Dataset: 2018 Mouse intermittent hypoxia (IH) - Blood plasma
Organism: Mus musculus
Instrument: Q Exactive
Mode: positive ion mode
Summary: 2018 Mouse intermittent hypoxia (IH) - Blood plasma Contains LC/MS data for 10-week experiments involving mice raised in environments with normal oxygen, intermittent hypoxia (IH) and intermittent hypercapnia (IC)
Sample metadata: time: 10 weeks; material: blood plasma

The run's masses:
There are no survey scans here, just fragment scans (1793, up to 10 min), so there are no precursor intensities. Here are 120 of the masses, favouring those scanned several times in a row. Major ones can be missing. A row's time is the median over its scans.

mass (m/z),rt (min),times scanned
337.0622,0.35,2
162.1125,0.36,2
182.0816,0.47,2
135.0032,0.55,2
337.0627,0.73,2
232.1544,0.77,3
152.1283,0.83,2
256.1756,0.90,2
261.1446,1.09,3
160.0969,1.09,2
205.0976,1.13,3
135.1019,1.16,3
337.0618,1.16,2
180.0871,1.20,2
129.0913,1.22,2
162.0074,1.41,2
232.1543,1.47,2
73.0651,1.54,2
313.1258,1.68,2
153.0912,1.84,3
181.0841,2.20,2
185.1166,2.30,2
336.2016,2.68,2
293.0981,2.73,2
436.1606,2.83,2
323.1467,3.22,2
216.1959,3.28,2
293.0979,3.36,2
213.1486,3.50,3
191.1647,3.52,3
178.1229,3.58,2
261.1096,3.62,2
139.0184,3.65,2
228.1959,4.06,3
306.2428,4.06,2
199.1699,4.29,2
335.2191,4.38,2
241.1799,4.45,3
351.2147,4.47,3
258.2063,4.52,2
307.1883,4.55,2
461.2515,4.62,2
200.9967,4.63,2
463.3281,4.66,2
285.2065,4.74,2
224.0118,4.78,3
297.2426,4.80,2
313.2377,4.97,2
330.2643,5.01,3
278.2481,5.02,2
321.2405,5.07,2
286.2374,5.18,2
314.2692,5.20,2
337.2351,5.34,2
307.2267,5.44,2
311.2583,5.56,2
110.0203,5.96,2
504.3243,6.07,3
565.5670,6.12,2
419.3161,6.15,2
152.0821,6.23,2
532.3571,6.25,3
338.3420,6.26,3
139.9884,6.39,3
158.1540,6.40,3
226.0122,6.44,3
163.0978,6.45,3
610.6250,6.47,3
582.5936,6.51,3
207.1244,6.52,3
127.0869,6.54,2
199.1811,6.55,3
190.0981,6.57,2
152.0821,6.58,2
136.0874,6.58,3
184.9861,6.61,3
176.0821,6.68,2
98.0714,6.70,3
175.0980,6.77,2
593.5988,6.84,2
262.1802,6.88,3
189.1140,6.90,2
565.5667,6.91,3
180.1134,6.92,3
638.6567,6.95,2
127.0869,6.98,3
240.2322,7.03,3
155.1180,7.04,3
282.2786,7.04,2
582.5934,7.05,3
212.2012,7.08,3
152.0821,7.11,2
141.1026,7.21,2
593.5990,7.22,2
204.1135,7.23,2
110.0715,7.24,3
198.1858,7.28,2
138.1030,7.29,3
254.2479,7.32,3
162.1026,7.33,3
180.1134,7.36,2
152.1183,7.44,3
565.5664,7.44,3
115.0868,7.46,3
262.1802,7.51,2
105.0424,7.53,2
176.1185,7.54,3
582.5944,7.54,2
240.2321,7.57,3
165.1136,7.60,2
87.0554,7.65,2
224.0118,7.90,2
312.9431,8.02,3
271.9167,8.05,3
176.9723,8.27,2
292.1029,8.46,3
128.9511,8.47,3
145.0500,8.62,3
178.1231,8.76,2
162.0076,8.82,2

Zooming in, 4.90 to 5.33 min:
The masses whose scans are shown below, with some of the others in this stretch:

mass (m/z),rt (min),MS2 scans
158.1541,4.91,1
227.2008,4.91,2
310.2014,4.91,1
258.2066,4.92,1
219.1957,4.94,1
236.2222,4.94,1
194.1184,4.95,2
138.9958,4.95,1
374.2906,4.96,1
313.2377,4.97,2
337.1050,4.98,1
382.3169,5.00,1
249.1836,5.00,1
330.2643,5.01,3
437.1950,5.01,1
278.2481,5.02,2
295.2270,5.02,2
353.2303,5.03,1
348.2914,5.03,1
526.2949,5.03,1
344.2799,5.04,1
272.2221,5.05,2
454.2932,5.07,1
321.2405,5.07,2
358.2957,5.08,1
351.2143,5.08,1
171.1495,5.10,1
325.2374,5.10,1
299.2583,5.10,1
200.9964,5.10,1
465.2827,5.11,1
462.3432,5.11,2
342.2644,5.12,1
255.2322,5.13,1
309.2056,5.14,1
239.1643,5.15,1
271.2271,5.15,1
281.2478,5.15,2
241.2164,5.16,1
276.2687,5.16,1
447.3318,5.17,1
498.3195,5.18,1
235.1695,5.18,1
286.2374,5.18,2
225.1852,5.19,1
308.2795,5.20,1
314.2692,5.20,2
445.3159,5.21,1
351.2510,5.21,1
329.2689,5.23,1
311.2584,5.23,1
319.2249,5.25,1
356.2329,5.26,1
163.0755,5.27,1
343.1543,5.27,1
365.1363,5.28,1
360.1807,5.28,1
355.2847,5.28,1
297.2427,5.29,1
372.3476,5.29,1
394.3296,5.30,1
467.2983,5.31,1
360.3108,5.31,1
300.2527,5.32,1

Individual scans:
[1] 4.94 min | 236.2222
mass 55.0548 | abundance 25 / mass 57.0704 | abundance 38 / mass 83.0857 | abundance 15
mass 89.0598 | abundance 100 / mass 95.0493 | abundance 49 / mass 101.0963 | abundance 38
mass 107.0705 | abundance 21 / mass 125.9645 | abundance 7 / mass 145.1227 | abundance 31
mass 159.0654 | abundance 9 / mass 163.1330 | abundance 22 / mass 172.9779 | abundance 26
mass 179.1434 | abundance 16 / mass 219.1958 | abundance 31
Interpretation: [M+NH4]+ of C12H26O3, probably 1-[2-(2-butoxyethoxy)ethoxy]butane, CCCCOCCOCCOCCCC.
Ranked candidates for C12H26O3 [M+NH4]+:
1-[2-(2-butoxyethoxy)ethoxy]butane, CCCCOCCOCCOCCCC (0.75)
not listed (0.25)
Peaks:
55.0548 C4H7+
57.0704 C4H9+
83.0857 C6H11+
101.0963 C6H13O+
107.0705 C4H11O3+
163.1330 C8H19O3+ (loss of C4H11N)
219.1958 C12H27O3+ (loss of NH3)

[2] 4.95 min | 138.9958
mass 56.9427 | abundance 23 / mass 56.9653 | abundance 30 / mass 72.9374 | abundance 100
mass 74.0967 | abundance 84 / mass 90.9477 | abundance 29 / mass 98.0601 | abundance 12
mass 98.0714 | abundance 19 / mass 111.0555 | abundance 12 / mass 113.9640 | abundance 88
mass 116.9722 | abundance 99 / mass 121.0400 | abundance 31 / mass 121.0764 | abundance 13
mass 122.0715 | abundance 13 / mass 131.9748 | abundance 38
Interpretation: No annotation.

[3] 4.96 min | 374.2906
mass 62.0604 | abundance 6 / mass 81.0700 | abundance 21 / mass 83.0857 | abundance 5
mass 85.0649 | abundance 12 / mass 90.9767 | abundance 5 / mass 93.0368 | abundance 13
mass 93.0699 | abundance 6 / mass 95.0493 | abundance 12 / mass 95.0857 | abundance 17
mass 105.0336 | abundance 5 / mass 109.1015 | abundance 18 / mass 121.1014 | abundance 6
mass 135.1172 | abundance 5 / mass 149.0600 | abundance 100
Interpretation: Tentative composition C20H40NO5+. A better scan would help confirm this.
Peaks:
62.0604 C2H8NO+
81.0700 C6H9+
83.0857 C6H11+
85.0649 C5H9O+
93.0699 C7H9+
95.0493 C6H7O+
95.0857 C7H11+
105.0336 C7H5O+
109.1015 C8H13+
121.1014 C9H13+
135.1172 C10H15+
149.0600 C9H9O2+

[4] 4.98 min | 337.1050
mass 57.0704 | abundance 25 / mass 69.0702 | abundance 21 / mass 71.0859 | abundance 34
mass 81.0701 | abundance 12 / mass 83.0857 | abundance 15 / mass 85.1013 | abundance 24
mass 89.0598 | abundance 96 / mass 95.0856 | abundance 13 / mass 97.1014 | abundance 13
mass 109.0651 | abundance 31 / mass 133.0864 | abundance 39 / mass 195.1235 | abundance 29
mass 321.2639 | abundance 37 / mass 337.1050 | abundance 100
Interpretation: Likely formula C18H18O5 ([M+Na]+, ion C18H18NaO5+). A better scan would help confirm this.
Peaks:
57.0704 C4H9+
69.0702 C5H9+
71.0859 C5H11+
81.0701 C6H9+
83.0857 C6H11+
85.1013 C6H13+
95.0856 C7H11+
97.1014 C7H13+
109.0651 C7H9O+
337.1050 precursor

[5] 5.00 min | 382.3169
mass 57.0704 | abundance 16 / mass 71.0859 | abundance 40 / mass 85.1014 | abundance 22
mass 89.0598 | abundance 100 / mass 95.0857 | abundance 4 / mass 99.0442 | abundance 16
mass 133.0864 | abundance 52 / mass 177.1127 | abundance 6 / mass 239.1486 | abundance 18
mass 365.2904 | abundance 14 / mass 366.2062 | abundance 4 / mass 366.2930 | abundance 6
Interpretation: Tentatively 3,6,9,12,15-Pentaoxatetracosan-1-ol, CCCCCCCCCOCCOCCOCCOCCOCCO or a related isomer (C19H40O6, [M+NH4]+).
Ranked candidates for C19H40O6 [M+NH4]+:
3,6,9,12,15-Pentaoxatetracosan-1-ol, CCCCCCCCCOCCOCCOCCOCCOCCO (0.37)
CCC(C)CCCCCOCCOCCOCCOCCOCCO (0.07)
CCCCCCC(C)COCCOCCOCCOCCOCCO (0.07)
CCCC(C)CCCCOCCOCCOCCOCCOCCO (0.05)
CCCCCC(C)CCOCCOCCOCCOCCOCCO (0.05)
not listed (0.39)
Peaks:
57.0704 C4H9+
71.0859 C5H11+
85.1014 C6H13+
89.0598 C4H9O2+
95.0857 C7H11+
99.0442 C5H7O2+
133.0864 C6H13O3+
177.1127 C8H17O4+
239.1486 C10H23O6+
365.2904 C19H41O6+ (loss of NH3)

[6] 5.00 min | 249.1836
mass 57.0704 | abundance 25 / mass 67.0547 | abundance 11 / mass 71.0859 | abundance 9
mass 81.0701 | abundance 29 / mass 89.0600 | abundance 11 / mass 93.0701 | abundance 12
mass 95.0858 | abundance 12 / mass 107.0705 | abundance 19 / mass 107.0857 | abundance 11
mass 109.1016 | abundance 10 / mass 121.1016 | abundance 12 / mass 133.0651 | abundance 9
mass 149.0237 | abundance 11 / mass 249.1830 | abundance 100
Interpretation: Likely formula C14H26O2 ([M+Na]+, ion C14H26NaO2+). This ion alone may not settle the call.
Peaks:
57.0704 C4H9+
67.0547 C5H7+
71.0859 C5H11+
81.0701 C6H9+
93.0701 C7H9+
95.0858 C7H11+
107.0857 C8H11+
109.1016 C8H13+
121.1016 C9H13+
249.1830 precursor

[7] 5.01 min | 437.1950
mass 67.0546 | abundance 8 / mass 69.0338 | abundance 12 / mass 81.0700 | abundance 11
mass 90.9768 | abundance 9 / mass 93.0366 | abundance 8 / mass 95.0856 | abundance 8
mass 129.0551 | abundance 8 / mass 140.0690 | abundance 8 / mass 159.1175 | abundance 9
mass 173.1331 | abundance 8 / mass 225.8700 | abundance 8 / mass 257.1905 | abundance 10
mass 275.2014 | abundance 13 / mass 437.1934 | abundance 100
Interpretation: Tentative composition C24H30NaO6+. A better scan would help confirm this.
Peaks:
67.0546 C5H7+
69.0338 C4H5O+
81.0700 C6H9+
95.0856 C7H11+
129.0551 C6H9O3+
159.1175 C12H15+
173.1331 C13H17+
257.1905 C18H25O+
275.2014 C18H27O2+
437.1934 precursor

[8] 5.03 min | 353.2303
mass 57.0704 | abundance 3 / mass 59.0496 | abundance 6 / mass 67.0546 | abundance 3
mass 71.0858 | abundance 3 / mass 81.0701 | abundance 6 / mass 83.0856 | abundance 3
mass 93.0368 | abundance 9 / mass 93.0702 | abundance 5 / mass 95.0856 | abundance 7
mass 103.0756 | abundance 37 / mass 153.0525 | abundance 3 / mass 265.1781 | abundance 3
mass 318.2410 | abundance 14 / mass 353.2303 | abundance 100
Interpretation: Likely formula C18H34O5 ([M+Na]+, ion C18H34NaO5+).
Peaks:
57.0704 C4H9+
59.0496 C3H7O+
67.0546 C5H7+
71.0858 C5H11+
81.0701 C6H9+
83.0856 C6H11+
93.0702 C7H9+
95.0856 C7H11+
103.0756 C5H11O2+
153.0525 C6H10NaO3+
265.1781 C14H26NaO3+ (loss of C4H8O2)
353.2303 precursor

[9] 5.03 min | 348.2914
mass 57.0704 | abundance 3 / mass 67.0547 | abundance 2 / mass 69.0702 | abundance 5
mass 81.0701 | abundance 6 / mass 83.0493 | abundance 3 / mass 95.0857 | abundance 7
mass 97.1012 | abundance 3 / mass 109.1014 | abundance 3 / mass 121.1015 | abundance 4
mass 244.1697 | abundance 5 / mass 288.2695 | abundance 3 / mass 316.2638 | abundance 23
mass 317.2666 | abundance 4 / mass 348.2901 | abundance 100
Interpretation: Tentative composition C22H38NO2+.
Peaks:
57.0704 C4H9+
67.0547 C5H7+
69.0702 C5H9+
81.0701 C6H9+
83.0493 C5H7O+
95.0857 C7H11+
97.1012 C7H13+
109.1014 C8H13+
121.1015 C9H13+
288.2695 C20H34N+ (loss of C2H4O2)
316.2638 C21H34NO+ (loss of CH4O)
348.2901 precursor

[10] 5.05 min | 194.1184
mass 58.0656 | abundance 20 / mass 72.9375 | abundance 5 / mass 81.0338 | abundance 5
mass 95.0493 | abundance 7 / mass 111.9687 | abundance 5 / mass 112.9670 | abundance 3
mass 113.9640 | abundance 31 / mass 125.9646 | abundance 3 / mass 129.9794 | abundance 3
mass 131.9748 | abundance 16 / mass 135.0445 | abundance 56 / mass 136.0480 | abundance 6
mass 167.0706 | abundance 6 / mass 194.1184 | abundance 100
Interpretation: Tentatively (4-carboxyphenyl)methyl-trimethylazanium, C[N+](C)(C)Cc1ccc(C(=O)O)cc1 (C11H16NO2, [M]+).
Ranked candidates for C11H16NO2 [M]+:
(4-carboxyphenyl)methyl-trimethylazanium, C[N+](C)(C)Cc1ccc(C(=O)O)cc1 (0.58)
not listed (0.42)
Peaks:
58.0656 C3H8N+
81.0338 C5H5O+
95.0493 C6H7O+ (loss of C5H9NO)
135.0445 C8H7O2+ (loss of C3H9N)
194.1184 precursor

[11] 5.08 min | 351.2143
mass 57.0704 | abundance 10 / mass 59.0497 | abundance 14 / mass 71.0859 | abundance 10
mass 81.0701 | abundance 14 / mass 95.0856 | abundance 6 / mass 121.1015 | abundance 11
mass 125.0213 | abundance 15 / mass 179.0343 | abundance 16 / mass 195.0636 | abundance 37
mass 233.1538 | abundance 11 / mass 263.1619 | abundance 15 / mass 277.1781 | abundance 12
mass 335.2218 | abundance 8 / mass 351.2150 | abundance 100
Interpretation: Tentative composition C18H32NaO5+.
Peaks:
57.0704 C4H9+
59.0497 C3H7O+
71.0859 C5H11+
81.0701 C6H9+
95.0856 C7H11+
121.1015 C9H13+
125.0213 C4H6NaO3+
195.0636 C8H12NaO4+
233.1538 C15H21O2+
263.1619 C14H24NaO3+ (loss of C4H8O2)
277.1781 C15H26NaO3+ (loss of C3H6O2)
351.2150 precursor

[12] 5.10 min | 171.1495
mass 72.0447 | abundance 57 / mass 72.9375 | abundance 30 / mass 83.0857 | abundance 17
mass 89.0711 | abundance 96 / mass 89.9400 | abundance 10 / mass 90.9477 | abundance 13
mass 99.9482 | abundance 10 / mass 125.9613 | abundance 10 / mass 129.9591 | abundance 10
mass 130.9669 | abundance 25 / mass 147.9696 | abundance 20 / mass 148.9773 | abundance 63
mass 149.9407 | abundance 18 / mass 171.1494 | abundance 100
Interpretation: The ion is C9H19N2O+. A better scan would help confirm this.

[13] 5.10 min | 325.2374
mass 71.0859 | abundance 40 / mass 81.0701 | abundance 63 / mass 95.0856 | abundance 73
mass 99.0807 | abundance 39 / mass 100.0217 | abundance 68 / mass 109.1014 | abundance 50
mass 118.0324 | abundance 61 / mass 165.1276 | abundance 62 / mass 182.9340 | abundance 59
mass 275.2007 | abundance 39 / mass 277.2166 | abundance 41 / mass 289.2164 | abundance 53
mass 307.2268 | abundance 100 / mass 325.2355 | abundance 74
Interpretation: Neutral losses: H2O to 307.2268, 2 H2O to 289.2164. Low-mass fragments fit 165.1276 C11H17O+, 109.1014 C8H13+, 99.0807 C6H11O+, 95.0856 C7H11+, 81.0701 C6H9+, 71.0859 C5H11+.

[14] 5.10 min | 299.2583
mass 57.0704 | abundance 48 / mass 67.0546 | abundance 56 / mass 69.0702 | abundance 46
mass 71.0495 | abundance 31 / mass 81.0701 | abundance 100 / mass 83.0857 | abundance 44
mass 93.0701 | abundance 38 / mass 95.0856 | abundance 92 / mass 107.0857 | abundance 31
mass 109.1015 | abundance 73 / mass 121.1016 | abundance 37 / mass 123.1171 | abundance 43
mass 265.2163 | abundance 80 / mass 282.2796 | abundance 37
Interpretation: Probably FA 18:1;O, C18H34O3, as [M+H]+.
Peaks:
57.0704 C4H9+
67.0546 C5H7+
69.0702 C5H9+
71.0495 C4H7O+
81.0701 C6H9+
83.0857 C6H11+
93.0701 C7H9+
95.0856 C7H11+
107.0857 C8H11+
109.1015 C8H13+
121.1016 C9H13+
123.1171 C9H15+
265.2163 C17H29O2+

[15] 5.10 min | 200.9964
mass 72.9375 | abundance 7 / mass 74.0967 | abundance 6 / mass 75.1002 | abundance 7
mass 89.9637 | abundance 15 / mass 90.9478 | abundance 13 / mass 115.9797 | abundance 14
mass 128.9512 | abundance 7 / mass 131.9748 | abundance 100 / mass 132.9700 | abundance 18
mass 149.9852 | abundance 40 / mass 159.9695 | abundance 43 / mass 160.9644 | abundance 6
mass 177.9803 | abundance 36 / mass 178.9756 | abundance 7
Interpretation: Likely inorganic or metal-containing ion.

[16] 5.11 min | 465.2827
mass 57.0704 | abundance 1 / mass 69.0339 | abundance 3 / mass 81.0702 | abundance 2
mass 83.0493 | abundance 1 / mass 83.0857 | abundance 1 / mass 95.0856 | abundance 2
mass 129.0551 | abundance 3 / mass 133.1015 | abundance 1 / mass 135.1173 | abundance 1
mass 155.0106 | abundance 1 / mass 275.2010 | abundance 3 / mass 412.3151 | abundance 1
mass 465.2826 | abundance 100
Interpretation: Likely formula C24H42O7 ([M+Na]+, ion C24H42NaO7+). This ion alone may not settle the call.
Peaks:
57.0704 C4H9+
69.0339 C4H5O+
81.0702 C6H9+
83.0493 C5H7O+
83.0857 C6H11+
95.0856 C7H11+
129.0551 C6H9O3+
133.1015 C10H13+
135.1173 C10H15+
275.2010 C18H27O2+
465.2826 precursor

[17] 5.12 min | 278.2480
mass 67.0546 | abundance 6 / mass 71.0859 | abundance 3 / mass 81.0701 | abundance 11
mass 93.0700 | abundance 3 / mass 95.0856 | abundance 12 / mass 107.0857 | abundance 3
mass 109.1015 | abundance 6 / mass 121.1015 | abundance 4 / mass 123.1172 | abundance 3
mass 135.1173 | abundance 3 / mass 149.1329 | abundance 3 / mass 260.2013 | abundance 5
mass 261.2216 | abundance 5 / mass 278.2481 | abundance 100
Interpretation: Probably FA 18:3 amide, C18H31NO, as [M+H]+.
Peaks:
67.0546 C5H7+
71.0859 C5H11+
81.0701 C6H9+
93.0700 C7H9+
95.0856 C7H11+
107.0857 C8H11+
109.1015 C8H13+
121.1015 C9H13+
123.1172 C9H15+
135.1173 C10H15+
149.1329 C11H17+
261.2216 C18H29O+ (loss of NH3)
278.2481 precursor

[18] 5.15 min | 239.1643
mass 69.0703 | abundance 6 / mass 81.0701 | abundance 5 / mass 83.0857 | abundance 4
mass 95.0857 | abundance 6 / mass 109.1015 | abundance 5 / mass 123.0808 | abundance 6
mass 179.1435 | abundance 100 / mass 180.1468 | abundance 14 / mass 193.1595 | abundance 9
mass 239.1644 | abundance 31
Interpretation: Tentatively 3,4-Dimethyl-5-pentyl-2-furanpropanoic acid, CCCCCc1oc(CCC(=O)O)c(C)c1C or a related isomer (C14H22O3, [M+H]+).
Ranked candidates for C14H22O3 [M+H]+:
3,4-Dimethyl-5-pentyl-2-furanpropanoic acid, CCCCCc1oc(CCC(=O)O)c(C)c1C (0.42)
not listed (0.58)
Peaks:
69.0703 C5H9+
81.0701 C6H9+
83.0857 C6H11+
95.0857 C7H11+
109.1015 C8H13+
123.0808 C8H11O+
179.1435 C12H19O+ (loss of C2H4O2)
193.1595 C13H21O+ (loss of CH2O2)
239.1644 precursor

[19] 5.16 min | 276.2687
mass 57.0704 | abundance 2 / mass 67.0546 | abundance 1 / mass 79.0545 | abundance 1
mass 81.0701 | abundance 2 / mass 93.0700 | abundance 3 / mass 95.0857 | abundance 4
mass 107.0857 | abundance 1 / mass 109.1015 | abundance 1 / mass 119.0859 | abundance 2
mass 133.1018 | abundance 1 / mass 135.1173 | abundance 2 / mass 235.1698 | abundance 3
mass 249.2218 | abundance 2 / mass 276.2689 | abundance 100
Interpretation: Tentative composition C19H34N+.
Peaks:
57.0704 C4H9+
67.0546 C5H7+
79.0545 C6H7+
81.0701 C6H9+
93.0700 C7H9+
95.0857 C7H11+
107.0857 C8H11+
109.1015 C8H13+
119.0859 C9H11+
133.1018 C10H13+
135.1173 C10H15+
276.2689 precursor

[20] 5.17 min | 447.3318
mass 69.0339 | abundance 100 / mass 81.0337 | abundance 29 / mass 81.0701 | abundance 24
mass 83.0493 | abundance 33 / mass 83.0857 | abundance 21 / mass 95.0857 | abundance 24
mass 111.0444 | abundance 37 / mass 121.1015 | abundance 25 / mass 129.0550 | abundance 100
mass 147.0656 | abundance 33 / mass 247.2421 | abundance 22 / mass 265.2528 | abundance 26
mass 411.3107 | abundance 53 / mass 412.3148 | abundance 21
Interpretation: Likely formula C24H46O7 ([M+H]+, ion C24H47O7+).
Peaks:
69.0339 C4H5O+
81.0337 C5H5O+
81.0701 C6H9+
83.0493 C5H7O+
83.0857 C6H11+
95.0857 C7H11+
111.0444 C6H7O2+
121.1015 C9H13+
129.0550 C6H9O3+
147.0656 C6H11O4+
265.2528 C18H33O+
411.3107 C24H43O5+ (loss of 2 H2O)

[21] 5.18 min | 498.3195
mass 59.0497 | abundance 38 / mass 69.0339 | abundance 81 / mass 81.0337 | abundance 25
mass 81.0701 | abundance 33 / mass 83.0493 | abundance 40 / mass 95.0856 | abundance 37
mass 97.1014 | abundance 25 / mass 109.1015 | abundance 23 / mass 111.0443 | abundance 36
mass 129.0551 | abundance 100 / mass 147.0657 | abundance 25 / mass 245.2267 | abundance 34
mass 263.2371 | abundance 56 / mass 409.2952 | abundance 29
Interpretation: Tentative composition C23H49NO8P+. This ion alone may not settle the call.
Peaks:
59.0497 C3H7O+
69.0339 C4H5O+
81.0337 C5H5O+
81.0701 C6H9+
83.0493 C5H7O+
95.0856 C7H11+
97.1014 C7H13+
109.1015 C8H13+
111.0443 C6H7O2+
129.0551 C6H9O3+
147.0657 C6H11O4+
245.2267 C18H29+
263.2371 C18H31O+

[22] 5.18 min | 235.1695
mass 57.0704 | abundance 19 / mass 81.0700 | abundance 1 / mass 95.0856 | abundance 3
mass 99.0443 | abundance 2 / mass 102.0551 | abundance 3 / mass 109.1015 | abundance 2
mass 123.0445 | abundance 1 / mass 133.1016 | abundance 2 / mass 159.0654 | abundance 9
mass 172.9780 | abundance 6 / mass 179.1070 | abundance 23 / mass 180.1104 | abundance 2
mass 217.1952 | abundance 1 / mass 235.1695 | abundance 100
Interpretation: Likely formula C15H22O2 ([M+H]+, ion C15H23O2+).
Peaks:
57.0704 C4H9+
81.0700 C6H9+
95.0856 C7H11+
99.0443 C5H7O2+
109.1015 C8H13+
123.0445 C7H7O2+
133.1016 C10H13+
179.1070 C11H15O2+ (loss of C4H8)
235.1695 precursor

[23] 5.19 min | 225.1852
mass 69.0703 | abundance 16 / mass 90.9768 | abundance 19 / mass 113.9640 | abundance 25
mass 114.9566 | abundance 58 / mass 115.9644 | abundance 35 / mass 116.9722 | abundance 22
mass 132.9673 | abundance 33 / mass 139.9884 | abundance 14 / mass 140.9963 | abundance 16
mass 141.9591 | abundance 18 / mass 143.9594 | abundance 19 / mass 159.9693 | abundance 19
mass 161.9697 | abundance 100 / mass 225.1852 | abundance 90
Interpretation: Tentative composition C14H25O2+. Some main peaks are unassigned, so the spectrum may be mixed.

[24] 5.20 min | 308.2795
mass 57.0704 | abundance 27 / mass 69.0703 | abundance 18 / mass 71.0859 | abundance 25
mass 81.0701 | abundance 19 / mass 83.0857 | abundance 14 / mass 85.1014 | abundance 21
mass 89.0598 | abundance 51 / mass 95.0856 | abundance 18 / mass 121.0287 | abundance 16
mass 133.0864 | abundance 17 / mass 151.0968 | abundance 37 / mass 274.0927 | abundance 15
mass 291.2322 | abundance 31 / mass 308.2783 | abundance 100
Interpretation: Low-mass fragments fit 151.0968 C6H15O4+, 95.0856 C7H11+, 89.0598 C4H9O2+, 85.1014 C6H13+, 83.0857 C6H11+, 81.0701 C6H9+, 71.0859 C5H11+, 69.0703 C5H9+, 57.0704 C4H9+.

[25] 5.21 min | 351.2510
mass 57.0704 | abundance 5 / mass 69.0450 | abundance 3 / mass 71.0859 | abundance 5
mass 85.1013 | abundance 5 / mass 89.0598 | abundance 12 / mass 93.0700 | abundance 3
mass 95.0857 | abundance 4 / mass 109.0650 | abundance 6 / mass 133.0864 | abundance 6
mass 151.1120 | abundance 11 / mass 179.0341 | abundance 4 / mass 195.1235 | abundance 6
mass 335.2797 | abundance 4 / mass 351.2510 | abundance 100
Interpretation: Tentatively the lipid MG 16:1 (C19H36O4, [M+Na]+).
Peaks:
57.0704 C4H9+
71.0859 C5H11+
85.1013 C6H13+
93.0700 C7H9+
95.0857 C7H11+
109.0650 C7H9O+
151.1120 C10H15O+
351.2510 precursor

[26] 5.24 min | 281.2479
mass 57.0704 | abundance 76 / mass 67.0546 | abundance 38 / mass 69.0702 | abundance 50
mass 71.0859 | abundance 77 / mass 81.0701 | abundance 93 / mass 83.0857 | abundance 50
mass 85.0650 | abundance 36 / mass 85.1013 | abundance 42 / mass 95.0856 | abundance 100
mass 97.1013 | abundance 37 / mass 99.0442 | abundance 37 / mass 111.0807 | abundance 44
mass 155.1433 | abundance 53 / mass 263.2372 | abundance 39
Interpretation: Appears at about the same time as scan 14, and the two masses fit one molecule, C18H34O3, as [M+H]+ there and [M+H-H2O]+ here. The ion is then C18H33O2+.
Peaks:
57.0704 C4H9+
67.0546 C5H7+
69.0702 C5H9+
71.0859 C5H11+
81.0701 C6H9+
83.0857 C6H11+
85.0650 C5H9O+
85.1013 C6H13+
95.0856 C7H11+
97.1013 C7H13+
99.0442 C5H7O2+
111.0807 C7H11O+
155.1433 C10H19O+
263.2372 C18H31O+ (loss of H2O)

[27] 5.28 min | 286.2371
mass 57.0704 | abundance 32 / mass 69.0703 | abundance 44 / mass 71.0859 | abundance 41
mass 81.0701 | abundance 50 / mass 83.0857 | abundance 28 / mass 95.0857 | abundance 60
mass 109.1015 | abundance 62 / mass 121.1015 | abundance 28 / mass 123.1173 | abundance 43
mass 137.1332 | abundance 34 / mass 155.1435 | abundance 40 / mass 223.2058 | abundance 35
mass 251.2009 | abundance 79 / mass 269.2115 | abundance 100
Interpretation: Likely formula C16H28O3 ([M+NH4]+, ion C16H32NO3+).
Peaks:
57.0704 C4H9+
69.0703 C5H9+
71.0859 C5H11+
81.0701 C6H9+
83.0857 C6H11+
95.0857 C7H11+
109.1015 C8H13+
121.1015 C9H13+
123.1173 C9H15+
137.1332 C10H17+
155.1435 C10H19O+
223.2058 C15H27O+ (loss of CH5NO2)
251.2009 C16H27O2+ (loss of H2O + NH3)
269.2115 C16H29O3+ (loss of NH3)

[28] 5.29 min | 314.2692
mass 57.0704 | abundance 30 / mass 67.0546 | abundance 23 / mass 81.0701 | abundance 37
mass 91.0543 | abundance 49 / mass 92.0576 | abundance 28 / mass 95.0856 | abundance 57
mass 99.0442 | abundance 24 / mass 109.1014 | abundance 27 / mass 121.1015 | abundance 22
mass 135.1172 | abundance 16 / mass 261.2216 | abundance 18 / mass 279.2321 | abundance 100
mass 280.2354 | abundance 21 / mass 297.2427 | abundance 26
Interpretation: The ion is C18H36NO3+.
Peaks:
57.0704 C4H9+
67.0546 C5H7+
81.0701 C6H9+
91.0543 C7H7+
95.0856 C7H11+
99.0442 C5H7O2+
109.1014 C8H13+
121.1015 C9H13+
135.1172 C10H15+
261.2216 C18H29O+ (loss of 2 H2O + NH3)
279.2321 C18H31O2+ (loss of H2O + NH3)
297.2427 C18H33O3+ (loss of NH3)

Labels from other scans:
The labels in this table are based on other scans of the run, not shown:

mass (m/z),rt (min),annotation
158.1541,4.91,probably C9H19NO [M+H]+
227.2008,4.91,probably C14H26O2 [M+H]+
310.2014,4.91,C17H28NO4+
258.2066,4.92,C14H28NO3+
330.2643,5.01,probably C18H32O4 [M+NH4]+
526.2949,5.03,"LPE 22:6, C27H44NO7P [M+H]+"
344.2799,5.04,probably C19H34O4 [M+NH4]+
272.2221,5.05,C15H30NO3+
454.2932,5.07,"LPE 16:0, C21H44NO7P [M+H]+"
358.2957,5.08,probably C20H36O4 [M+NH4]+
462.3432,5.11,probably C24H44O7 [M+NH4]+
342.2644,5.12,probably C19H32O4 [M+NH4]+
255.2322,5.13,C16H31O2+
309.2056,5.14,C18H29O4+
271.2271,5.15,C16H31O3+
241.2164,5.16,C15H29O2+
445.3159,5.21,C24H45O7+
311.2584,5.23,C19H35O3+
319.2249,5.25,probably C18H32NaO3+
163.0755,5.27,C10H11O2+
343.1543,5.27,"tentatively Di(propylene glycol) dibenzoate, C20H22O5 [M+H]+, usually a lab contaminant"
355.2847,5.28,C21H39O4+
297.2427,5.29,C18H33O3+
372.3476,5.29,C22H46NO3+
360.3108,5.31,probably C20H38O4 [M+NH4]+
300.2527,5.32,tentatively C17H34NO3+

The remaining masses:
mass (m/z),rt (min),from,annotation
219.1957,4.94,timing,"probably [M+H]+ of the molecule that gives 236.2222 (likely 1-[2-(2-butoxyethoxy)ethoxy]butane), usually a lab contaminant"
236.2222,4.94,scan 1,"likely 1-[2-(2-butoxyethoxy)ethoxy]butane, C12H26O3 [M+NH4]+, usually a lab contaminant"
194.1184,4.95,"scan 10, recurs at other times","tentatively (4-carboxyphenyl)methyl-trimethylazanium, C11H16NO2 [M]+, usually a lab contaminant (perhaps background, or a peak's tail)"
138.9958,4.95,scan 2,unassigned
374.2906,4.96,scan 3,tentatively C20H40NO5+
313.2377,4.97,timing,probably [M+H]+ of the molecule that gives 330.2643 (C18H32O4)
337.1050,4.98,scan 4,probably C18H18O5 [M+Na]+
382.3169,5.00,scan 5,"tentatively 3,6,9,12,15-Pentaoxatetracosan-1-ol or an isomer, C19H40O6 [M+NH4]+, usually a lab contaminant"
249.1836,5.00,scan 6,probably C14H26O2 [M+Na]+
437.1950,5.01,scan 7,tentatively C24H30NaO6+
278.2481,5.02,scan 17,"likely FA 18:3 amide, C18H31NO [M+H]+"
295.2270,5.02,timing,probably [M+H-H2O]+ of the molecule that gives 330.2643 (C18H32O4)
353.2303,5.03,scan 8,probably C18H34O5 [M+Na]+
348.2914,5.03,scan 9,tentatively C22H38NO2+
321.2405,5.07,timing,probably [M+Na]+ of the molecule that gives 299.2583 (likely FA 18:1;O)
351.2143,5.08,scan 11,tentatively C18H32NaO5+
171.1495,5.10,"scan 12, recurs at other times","probably C9H19N2O+ (perhaps background, or a peak's tail)"
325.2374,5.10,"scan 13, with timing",probably [M+H]+ of the molecule that gives 342.2644 (C19H32O4)
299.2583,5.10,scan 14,"likely FA 18:1;O, C18H34O3 [M+H]+"
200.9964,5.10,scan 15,probably an inorganic or metal-containing ion
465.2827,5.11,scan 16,probably C24H42O7 [M+Na]+
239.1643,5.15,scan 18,"tentatively 3,4-Dimethyl-5-pentyl-2-furanpropanoic acid or an isomer, C14H22O3 [M+H]+"
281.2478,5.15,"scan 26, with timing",probably [M+H-H2O]+ of the molecule that gives 299.2583 (likely FA 18:1;O)
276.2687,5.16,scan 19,tentatively C19H34N+
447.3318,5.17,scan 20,probably C24H46O7 [M+H]+
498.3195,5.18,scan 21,tentatively C23H49NO8P+
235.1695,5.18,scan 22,probably C15H22O2 [M+H]+
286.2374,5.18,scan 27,probably C16H28O3 [M+NH4]+
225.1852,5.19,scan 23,tentatively C14H25O2+ (the spectrum may be mixed)
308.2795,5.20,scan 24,unassigned
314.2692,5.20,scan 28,C18H36NO3+
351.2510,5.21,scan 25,"tentatively MG 16:1, C19H36O4 [M+Na]+"
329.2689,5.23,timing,probably [M+H]+ of the molecule that gives 351.2510 (tentatively MG 16:1)
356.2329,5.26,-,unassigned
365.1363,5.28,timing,"probably [M+Na]+ of the molecule that gives 343.1543 (tentatively Di(propylene glycol) dibenzoate), usually a lab contaminant"
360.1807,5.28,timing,"probably [M+NH4]+ of the molecule that gives 343.1543 (tentatively Di(propylene glycol) dibenzoate), usually a lab contaminant"
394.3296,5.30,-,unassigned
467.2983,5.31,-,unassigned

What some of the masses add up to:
- At 4.94 min, 2 masses probably come from one molecule, likely 1-[2-(2-butoxyethoxy)ethoxy]butane (C12H26O3), usually a lab contaminant: 236.2222 [M+NH4]+ and 219.1957 [M+H]+.
- At 5.01 min, 3 masses probably come from one molecule, C18H32O4: 330.2643 [M+NH4]+, 313.2377 [M+H]+ and 295.2270 [M+H-H2O]+.
- At 5.10 min, 3 masses probably come from one molecule, likely FA 18:1;O (C18H34O3): 299.2583 [M+H]+, 321.2405 [M+Na]+ and 281.2478 [M+H-H2O]+.
- At 5.12 min, 2 masses probably come from one molecule, C19H32O4: 342.2644 [M+NH4]+ and 325.2374 [M+H]+.
- At 5.21 min, 2 masses probably come from one molecule, tentatively MG 16:1 (C19H36O4): 351.2510 [M+Na]+ and 329.2689 [M+H]+.
- At 5.27 min, 3 masses probably come from one molecule, tentatively Di(propylene glycol) dibenzoate (C20H22O5), usually a lab contaminant: 343.1543 [M+H]+, 365.1363 [M+Na]+ and 360.1807 [M+NH4]+.